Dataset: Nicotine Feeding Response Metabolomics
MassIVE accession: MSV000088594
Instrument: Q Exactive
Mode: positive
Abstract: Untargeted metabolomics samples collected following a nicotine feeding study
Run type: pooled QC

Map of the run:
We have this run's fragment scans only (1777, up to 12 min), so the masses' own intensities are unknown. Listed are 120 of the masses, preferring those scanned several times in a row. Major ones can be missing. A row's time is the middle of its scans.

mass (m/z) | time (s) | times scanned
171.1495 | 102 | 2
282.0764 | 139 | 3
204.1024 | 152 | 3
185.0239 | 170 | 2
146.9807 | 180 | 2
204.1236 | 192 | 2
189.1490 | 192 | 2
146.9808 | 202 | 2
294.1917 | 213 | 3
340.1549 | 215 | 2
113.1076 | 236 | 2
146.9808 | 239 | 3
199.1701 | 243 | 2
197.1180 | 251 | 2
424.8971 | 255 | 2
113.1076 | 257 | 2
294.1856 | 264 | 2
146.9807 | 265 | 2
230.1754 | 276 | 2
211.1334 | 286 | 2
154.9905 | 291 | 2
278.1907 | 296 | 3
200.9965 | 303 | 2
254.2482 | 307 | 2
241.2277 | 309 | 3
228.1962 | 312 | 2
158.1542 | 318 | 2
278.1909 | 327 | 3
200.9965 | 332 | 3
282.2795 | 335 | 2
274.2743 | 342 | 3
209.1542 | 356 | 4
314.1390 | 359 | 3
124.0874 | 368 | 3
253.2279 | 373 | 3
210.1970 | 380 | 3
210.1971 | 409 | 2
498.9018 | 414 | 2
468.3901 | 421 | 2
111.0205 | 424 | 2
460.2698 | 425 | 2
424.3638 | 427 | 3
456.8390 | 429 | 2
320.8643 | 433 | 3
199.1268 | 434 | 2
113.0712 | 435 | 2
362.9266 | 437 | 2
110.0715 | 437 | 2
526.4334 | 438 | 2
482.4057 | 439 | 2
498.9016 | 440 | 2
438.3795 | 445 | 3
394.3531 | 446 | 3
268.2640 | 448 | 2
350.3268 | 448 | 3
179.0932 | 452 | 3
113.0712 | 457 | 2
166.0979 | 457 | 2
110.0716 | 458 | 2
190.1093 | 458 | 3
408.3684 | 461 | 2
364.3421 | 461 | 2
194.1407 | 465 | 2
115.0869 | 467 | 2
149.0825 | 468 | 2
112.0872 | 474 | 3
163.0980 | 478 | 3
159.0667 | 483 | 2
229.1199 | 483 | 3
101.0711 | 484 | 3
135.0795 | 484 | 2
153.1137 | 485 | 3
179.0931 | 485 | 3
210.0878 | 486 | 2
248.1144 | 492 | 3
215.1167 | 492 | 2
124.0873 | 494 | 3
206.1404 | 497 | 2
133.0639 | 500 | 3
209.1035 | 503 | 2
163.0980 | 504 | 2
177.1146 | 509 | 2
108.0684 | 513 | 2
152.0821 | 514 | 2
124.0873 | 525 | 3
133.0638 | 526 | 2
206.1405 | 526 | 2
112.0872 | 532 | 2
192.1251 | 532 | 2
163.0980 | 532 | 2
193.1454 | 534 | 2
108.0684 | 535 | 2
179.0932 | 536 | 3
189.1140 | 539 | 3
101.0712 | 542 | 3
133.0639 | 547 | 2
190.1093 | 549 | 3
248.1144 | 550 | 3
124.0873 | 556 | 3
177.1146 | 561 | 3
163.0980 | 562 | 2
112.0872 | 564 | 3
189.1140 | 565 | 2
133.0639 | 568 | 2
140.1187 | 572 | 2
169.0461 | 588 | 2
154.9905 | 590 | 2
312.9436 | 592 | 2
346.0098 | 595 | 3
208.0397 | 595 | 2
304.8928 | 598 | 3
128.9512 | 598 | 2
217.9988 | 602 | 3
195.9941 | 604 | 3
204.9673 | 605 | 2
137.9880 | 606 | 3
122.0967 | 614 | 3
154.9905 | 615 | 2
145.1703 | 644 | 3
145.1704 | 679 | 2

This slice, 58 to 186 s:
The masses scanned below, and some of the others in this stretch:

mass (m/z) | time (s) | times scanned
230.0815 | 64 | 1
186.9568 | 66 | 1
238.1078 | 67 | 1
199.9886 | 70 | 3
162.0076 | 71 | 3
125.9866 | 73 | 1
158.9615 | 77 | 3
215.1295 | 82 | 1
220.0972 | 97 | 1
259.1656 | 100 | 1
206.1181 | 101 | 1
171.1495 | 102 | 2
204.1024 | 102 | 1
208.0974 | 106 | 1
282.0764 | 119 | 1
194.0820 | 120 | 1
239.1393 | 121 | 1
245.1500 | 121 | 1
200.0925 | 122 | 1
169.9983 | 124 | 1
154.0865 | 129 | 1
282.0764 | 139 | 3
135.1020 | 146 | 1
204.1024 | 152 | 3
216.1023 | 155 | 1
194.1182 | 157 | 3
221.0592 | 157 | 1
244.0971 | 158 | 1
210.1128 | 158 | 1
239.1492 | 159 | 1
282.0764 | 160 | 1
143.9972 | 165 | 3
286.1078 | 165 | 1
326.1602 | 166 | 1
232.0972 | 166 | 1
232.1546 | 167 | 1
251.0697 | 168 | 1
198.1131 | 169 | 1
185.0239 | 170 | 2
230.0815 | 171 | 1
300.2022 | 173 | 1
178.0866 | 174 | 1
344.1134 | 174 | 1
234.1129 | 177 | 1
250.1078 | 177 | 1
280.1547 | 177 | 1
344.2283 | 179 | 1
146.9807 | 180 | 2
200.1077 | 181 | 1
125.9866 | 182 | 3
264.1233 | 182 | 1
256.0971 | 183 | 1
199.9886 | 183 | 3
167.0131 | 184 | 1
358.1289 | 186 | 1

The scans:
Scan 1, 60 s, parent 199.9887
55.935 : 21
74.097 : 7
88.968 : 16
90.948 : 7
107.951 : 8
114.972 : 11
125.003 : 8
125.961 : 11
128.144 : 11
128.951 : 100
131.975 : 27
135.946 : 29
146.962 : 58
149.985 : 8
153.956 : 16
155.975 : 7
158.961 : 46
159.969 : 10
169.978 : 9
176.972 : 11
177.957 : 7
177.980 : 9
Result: Likely inorganic or metal-containing ion. Estimated probability 0.80.

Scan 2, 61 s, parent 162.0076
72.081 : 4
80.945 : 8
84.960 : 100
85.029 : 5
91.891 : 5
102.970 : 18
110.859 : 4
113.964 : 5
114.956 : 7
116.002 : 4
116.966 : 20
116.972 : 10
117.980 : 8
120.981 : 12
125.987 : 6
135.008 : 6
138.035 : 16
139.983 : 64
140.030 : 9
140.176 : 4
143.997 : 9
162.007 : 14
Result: Likely inorganic or metal-containing ion. Estimated probability 0.80.

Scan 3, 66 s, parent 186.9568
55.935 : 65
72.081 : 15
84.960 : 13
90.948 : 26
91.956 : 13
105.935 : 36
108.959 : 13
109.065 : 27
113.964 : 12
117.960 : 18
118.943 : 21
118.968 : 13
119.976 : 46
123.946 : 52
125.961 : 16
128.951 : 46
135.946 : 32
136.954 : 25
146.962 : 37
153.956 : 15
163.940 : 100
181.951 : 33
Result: Likely inorganic or metal-containing ion. Estimated probability 0.80.

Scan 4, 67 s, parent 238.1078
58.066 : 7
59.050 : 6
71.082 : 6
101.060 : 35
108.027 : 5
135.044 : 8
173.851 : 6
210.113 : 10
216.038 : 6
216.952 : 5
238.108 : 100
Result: Best ion formula, uncertain: C12H16NO4+. Estimated probability 0.81.
Fragment ions: 58.066: C3H8N+; 59.050: C3H7O+; 101.060: C5H9O2+; 135.044: C8H7O2+; 210.113: C11H16NO3+ (loss of CO); 238.108: precursor
Candidates for C12H15NO4 [M+H]+, with the chance of each: 4-[(4-methoxy-4-oxobutyl)amino]benzoic acid, COC(=O)CCCNc1ccc(C(=O)O)cc1, p=0.16; not listed, p=0.84

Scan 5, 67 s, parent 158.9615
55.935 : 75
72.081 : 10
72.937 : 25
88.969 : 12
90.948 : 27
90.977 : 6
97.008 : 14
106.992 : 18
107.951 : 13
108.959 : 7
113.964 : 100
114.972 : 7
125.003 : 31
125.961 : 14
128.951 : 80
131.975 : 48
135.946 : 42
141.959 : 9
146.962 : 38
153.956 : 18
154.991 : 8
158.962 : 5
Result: Likely salt cluster ion. Estimated probability 0.80.

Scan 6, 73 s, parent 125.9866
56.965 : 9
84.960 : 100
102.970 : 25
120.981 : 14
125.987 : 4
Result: Likely calcium adduct ion: CaC3H4NO2+. Estimated probability 0.65.

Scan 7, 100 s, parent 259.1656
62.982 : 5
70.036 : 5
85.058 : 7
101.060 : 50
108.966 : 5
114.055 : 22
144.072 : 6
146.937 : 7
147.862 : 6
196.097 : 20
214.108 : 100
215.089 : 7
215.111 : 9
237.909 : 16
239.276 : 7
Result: Best ion formula, uncertain: C12H23N2O4+. This ion alone may not settle the call. Estimated probability 0.61.
Fragment ions: 101.060: C5H9O2+; 114.055: C5H8NO2+; 196.097: C10H14NO3+; 214.108: C10H16NO4+ (loss of C2H7N)

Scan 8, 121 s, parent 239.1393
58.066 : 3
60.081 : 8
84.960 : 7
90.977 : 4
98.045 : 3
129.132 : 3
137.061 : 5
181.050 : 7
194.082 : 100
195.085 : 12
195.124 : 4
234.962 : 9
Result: Best ion formula, uncertain: C12H19N2O3+. This ion alone may not settle the call. Estimated probability 0.85.
Fragment ions: 60.081: C3H10N+; 137.061: C8H9O2+; 194.082: C10H12NO3+ (loss of C2H7N)

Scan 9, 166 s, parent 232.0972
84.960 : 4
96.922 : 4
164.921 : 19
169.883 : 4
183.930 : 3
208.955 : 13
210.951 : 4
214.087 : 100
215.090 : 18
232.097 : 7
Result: Ion C13H14NO3+, likely [M+H]+ of C13H13NO3; structure open. Estimated probability 0.77.
Fragment ions: 214.087: C13H12NO2+ (loss of H2O); 232.097: precursor

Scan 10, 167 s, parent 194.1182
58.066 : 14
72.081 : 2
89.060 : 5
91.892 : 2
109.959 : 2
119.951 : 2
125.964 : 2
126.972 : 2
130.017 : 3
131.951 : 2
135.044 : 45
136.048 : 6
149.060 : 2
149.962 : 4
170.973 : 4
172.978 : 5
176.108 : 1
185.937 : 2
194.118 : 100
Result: Best ion formula, uncertain: C11H16NO2+. Estimated probability 0.66.
Fragment ions: 58.066: C3H8N+; 135.044: C8H7O2+ (loss of C3H9N); 194.118: precursor
Candidates for C11H16NO2 [M]+, with the chance of each: (3-carboxyphenyl)methyl-trimethylazanium, C[N+](C)(C)Cc1cccc(C(=O)O)c1, p=0.47; (4-carboxyphenyl)methyl-trimethylazanium, C[N+](C)(C)Cc1ccc(C(=O)O)cc1, p=0.05; not listed, p=0.48

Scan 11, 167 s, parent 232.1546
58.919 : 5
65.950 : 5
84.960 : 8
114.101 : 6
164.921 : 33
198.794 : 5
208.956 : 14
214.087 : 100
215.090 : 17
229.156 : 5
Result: Best ion formula, uncertain: C11H22NO4+. Much of the strong signal is not assigned to this ion.

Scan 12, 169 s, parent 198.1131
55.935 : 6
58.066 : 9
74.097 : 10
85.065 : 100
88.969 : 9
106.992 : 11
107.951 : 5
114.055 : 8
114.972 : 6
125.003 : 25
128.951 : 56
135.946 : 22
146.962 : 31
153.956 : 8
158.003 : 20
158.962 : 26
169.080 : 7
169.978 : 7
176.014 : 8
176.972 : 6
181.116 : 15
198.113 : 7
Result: Best ion formula, uncertain: C10H16NO3+. The call may need more than this one scan. Much of the strong signal is not assigned to this ion.

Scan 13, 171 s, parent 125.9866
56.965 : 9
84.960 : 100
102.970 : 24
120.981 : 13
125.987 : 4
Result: Likely calcium adduct ion: CaC3H4NO2+. Estimated probability 0.65.

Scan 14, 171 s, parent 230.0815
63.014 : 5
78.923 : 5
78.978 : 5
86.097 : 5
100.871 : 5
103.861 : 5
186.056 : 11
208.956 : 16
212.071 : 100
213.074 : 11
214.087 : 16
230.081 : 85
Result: The ion is C13H12NO3+. Estimated probability 1.00.
Fragment ions: 186.056: C11H8NO2+ (loss of C2H4O); 212.071: C13H10NO2+ (loss of H2O); 230.081: precursor

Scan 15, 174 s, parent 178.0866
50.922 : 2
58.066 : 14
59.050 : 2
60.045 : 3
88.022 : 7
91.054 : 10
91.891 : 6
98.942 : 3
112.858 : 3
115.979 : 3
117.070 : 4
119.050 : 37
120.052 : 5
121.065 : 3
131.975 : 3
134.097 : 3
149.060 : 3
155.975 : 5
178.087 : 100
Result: The ion is C10H12NO2+. Estimated probability 0.98.
Fragment ions: 58.066: C3H8N+; 59.050: C3H7O+; 60.045: C2H6NO+; 91.054: C7H7+ (loss of C3H5NO2); 117.070: C9H9+ (loss of CH3NO2); 119.050: C8H7O+ (loss of C2H5NO); 121.065: C8H9O+ (loss of C2H3NO); 134.097: C9H12N+ (loss of CO2); 149.060: C9H9O2+ (loss of CH3N); 178.087: precursor
Candidates, with the chance of each: N-Acetyldopamine, CC(=O)NCCc1ccc(O)c(O)c1 as [M+H-H2O]+, p=0.25; 3-(4-hydroxyphenyl)-N-methylprop-2-enamide, CNC(=O)C=Cc1ccc(O)cc1 as [M+H]+, p=0.03; not listed, p=0.72

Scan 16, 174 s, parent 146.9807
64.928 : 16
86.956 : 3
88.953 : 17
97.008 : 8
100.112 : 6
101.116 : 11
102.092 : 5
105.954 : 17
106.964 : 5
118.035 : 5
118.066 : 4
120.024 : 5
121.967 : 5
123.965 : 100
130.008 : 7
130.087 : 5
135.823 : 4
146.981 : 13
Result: Likely inorganic or metal-containing ion. Estimated probability 0.80.

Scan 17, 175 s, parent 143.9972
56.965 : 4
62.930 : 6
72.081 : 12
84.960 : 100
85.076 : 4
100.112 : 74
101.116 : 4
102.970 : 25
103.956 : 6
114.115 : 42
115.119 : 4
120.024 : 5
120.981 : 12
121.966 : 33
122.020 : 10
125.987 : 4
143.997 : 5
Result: No formula scored well. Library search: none.

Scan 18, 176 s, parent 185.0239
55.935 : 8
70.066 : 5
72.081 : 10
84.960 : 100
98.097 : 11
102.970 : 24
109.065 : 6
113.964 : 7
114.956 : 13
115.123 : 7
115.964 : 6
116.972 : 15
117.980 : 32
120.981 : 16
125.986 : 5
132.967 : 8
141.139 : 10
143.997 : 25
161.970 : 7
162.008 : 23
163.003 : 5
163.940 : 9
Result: Likely inorganic or metal-containing ion. Estimated probability 0.80.

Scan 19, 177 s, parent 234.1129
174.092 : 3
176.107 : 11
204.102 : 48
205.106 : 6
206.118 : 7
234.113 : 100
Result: The ion is C13H16NO3+. Estimated probability 1.00.
Fragment ions: 174.092: C11H12NO+ (loss of C2H4O2); 176.107: C11H14NO+ (loss of C2H2O2); 204.102: C12H14NO2+ (loss of CH2O); 206.118: C12H16NO2+ (loss of CO); 234.113: precursor

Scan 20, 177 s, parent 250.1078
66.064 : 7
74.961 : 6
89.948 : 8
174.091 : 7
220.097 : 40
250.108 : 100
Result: Best ion formula, uncertain: C13H16NO4+. Estimated probability 0.67.
Fragment ions: 174.091: C11H12NO+ (loss of C2H4O3); 220.097: C12H14NO3+ (loss of CH2O); 250.108: precursor
Candidates for C13H15NO4 [M+H]+, with the chance of each: Cc1nc2ccc(C(C)(CCO)C(=O)O)cc2o1, p=0.07; 6-[2-(hydroxymethyl)butanoyl]-3-methyl-1,3-benzoxazol-2-one, CCC(CO)C(=O)c1ccc2c(c1)oc(=O)n2C, p=0.04; not listed, p=0.89

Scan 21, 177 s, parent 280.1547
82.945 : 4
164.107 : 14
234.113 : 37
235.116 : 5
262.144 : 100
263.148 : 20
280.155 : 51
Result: The ion is C15H22NO4+. Estimated probability 1.00.
Fragment ions: 164.107: C10H14NO+; 234.113: C13H16NO3+ (loss of C2H6O); 262.144: C15H20NO3+ (loss of H2O); 280.155: precursor

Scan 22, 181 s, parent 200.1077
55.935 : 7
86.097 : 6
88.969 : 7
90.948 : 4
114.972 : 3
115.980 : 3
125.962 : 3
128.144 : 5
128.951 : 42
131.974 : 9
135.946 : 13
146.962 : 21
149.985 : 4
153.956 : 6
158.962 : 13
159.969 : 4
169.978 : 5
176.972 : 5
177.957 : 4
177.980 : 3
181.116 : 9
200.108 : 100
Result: Likely inorganic or metal-containing ion. Estimated probability 0.80.

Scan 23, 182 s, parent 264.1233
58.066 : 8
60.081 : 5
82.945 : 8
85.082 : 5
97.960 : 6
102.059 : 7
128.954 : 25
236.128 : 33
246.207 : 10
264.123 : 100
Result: Losses from the precursor: CO to 236.128. Fragments with one fitting formula: 60.081 C3H10N+, 58.066 C3H8N+. No formula scored well. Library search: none.

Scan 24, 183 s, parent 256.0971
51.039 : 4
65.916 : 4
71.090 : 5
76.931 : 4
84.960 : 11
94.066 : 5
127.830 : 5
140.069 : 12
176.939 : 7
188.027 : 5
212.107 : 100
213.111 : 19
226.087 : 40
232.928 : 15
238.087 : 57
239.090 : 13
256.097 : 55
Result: Ion C15H14NO3+, likely [M+H]+ of C15H13NO3; structure open. Estimated probability 0.93.
Fragment ions: 94.066: C6H8N+; 212.107: C14H14NO+ (loss of CO2); 226.087: C14H12NO2+ (loss of CH2O); 238.087: C15H12NO2+ (loss of H2O); 256.097: precursor

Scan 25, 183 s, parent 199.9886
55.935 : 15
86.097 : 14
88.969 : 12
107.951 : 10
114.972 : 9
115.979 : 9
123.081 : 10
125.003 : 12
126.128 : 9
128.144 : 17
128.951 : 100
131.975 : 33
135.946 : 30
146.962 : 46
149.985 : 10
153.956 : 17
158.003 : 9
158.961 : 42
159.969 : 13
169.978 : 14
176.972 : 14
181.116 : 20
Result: Likely inorganic or metal-containing ion. Estimated probability 0.80.

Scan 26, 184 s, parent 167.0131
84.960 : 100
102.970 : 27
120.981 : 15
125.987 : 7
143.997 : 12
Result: Likely inorganic or metal-containing ion. Estimated probability 0.80.

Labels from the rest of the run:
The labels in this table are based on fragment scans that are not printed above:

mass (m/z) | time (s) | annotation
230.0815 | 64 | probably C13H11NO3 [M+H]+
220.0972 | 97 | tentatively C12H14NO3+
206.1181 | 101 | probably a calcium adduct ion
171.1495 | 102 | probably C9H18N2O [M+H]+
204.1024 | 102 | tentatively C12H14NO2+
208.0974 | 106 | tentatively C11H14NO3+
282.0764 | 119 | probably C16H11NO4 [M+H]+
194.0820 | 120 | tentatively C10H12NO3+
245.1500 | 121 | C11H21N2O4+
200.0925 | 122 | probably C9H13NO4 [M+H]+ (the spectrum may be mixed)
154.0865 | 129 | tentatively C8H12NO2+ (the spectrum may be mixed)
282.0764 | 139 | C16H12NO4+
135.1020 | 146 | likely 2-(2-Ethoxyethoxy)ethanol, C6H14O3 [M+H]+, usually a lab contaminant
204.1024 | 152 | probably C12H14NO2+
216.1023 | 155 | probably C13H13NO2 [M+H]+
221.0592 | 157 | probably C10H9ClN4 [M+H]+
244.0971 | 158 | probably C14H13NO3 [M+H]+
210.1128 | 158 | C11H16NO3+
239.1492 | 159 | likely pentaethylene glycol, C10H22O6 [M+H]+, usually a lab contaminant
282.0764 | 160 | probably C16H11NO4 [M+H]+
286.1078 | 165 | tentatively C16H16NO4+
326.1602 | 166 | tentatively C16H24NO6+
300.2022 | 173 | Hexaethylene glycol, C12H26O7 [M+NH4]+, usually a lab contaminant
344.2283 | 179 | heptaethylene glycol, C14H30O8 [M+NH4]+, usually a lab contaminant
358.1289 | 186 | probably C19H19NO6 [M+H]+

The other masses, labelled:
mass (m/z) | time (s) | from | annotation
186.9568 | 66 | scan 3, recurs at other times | probably an inorganic or metal-containing ion (perhaps background, or a peak's tail)
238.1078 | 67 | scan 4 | tentatively C12H16NO4+
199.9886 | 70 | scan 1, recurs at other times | probably an inorganic or metal-containing ion (perhaps background, or a peak's tail)
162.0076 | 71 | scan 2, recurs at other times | probably an inorganic or metal-containing ion (perhaps background, or a peak's tail)
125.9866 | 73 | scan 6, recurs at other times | probably a calcium adduct ion (perhaps background, or a peak's tail)
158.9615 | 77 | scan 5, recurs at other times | probably a salt cluster ion (perhaps background, or a peak's tail)
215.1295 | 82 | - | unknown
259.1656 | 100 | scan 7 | tentatively C12H23N2O4+
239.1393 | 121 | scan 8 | tentatively C12H19N2O3+
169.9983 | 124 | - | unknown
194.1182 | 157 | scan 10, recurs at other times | tentatively C11H16NO2+ (perhaps background, or a peak's tail)
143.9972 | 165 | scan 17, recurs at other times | unknown (perhaps background, or a peak's tail)
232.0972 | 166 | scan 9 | probably C13H13NO3 [M+H]+
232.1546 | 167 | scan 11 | tentatively C11H22NO4+ (the spectrum may be mixed)
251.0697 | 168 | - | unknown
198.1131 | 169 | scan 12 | tentatively C10H16NO3+ (the spectrum may be mixed)
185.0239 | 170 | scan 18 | probably an inorganic or metal-containing ion
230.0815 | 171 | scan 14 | C13H12NO3+
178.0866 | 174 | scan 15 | C10H12NO2+
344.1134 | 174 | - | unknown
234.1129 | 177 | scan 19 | C13H16NO3+
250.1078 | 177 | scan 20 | tentatively C13H16NO4+
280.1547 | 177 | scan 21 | C15H22NO4+
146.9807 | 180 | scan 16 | probably an inorganic or metal-containing ion
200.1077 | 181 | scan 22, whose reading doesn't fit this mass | unknown
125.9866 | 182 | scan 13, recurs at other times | probably a calcium adduct ion (perhaps background, or a peak's tail)
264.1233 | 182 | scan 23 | unknown
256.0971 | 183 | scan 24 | probably C15H13NO3 [M+H]+
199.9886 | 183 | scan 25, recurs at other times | probably an inorganic or metal-containing ion (perhaps background, or a peak's tail)
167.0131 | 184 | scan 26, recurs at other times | probably an inorganic or metal-containing ion (perhaps background, or a peak's tail)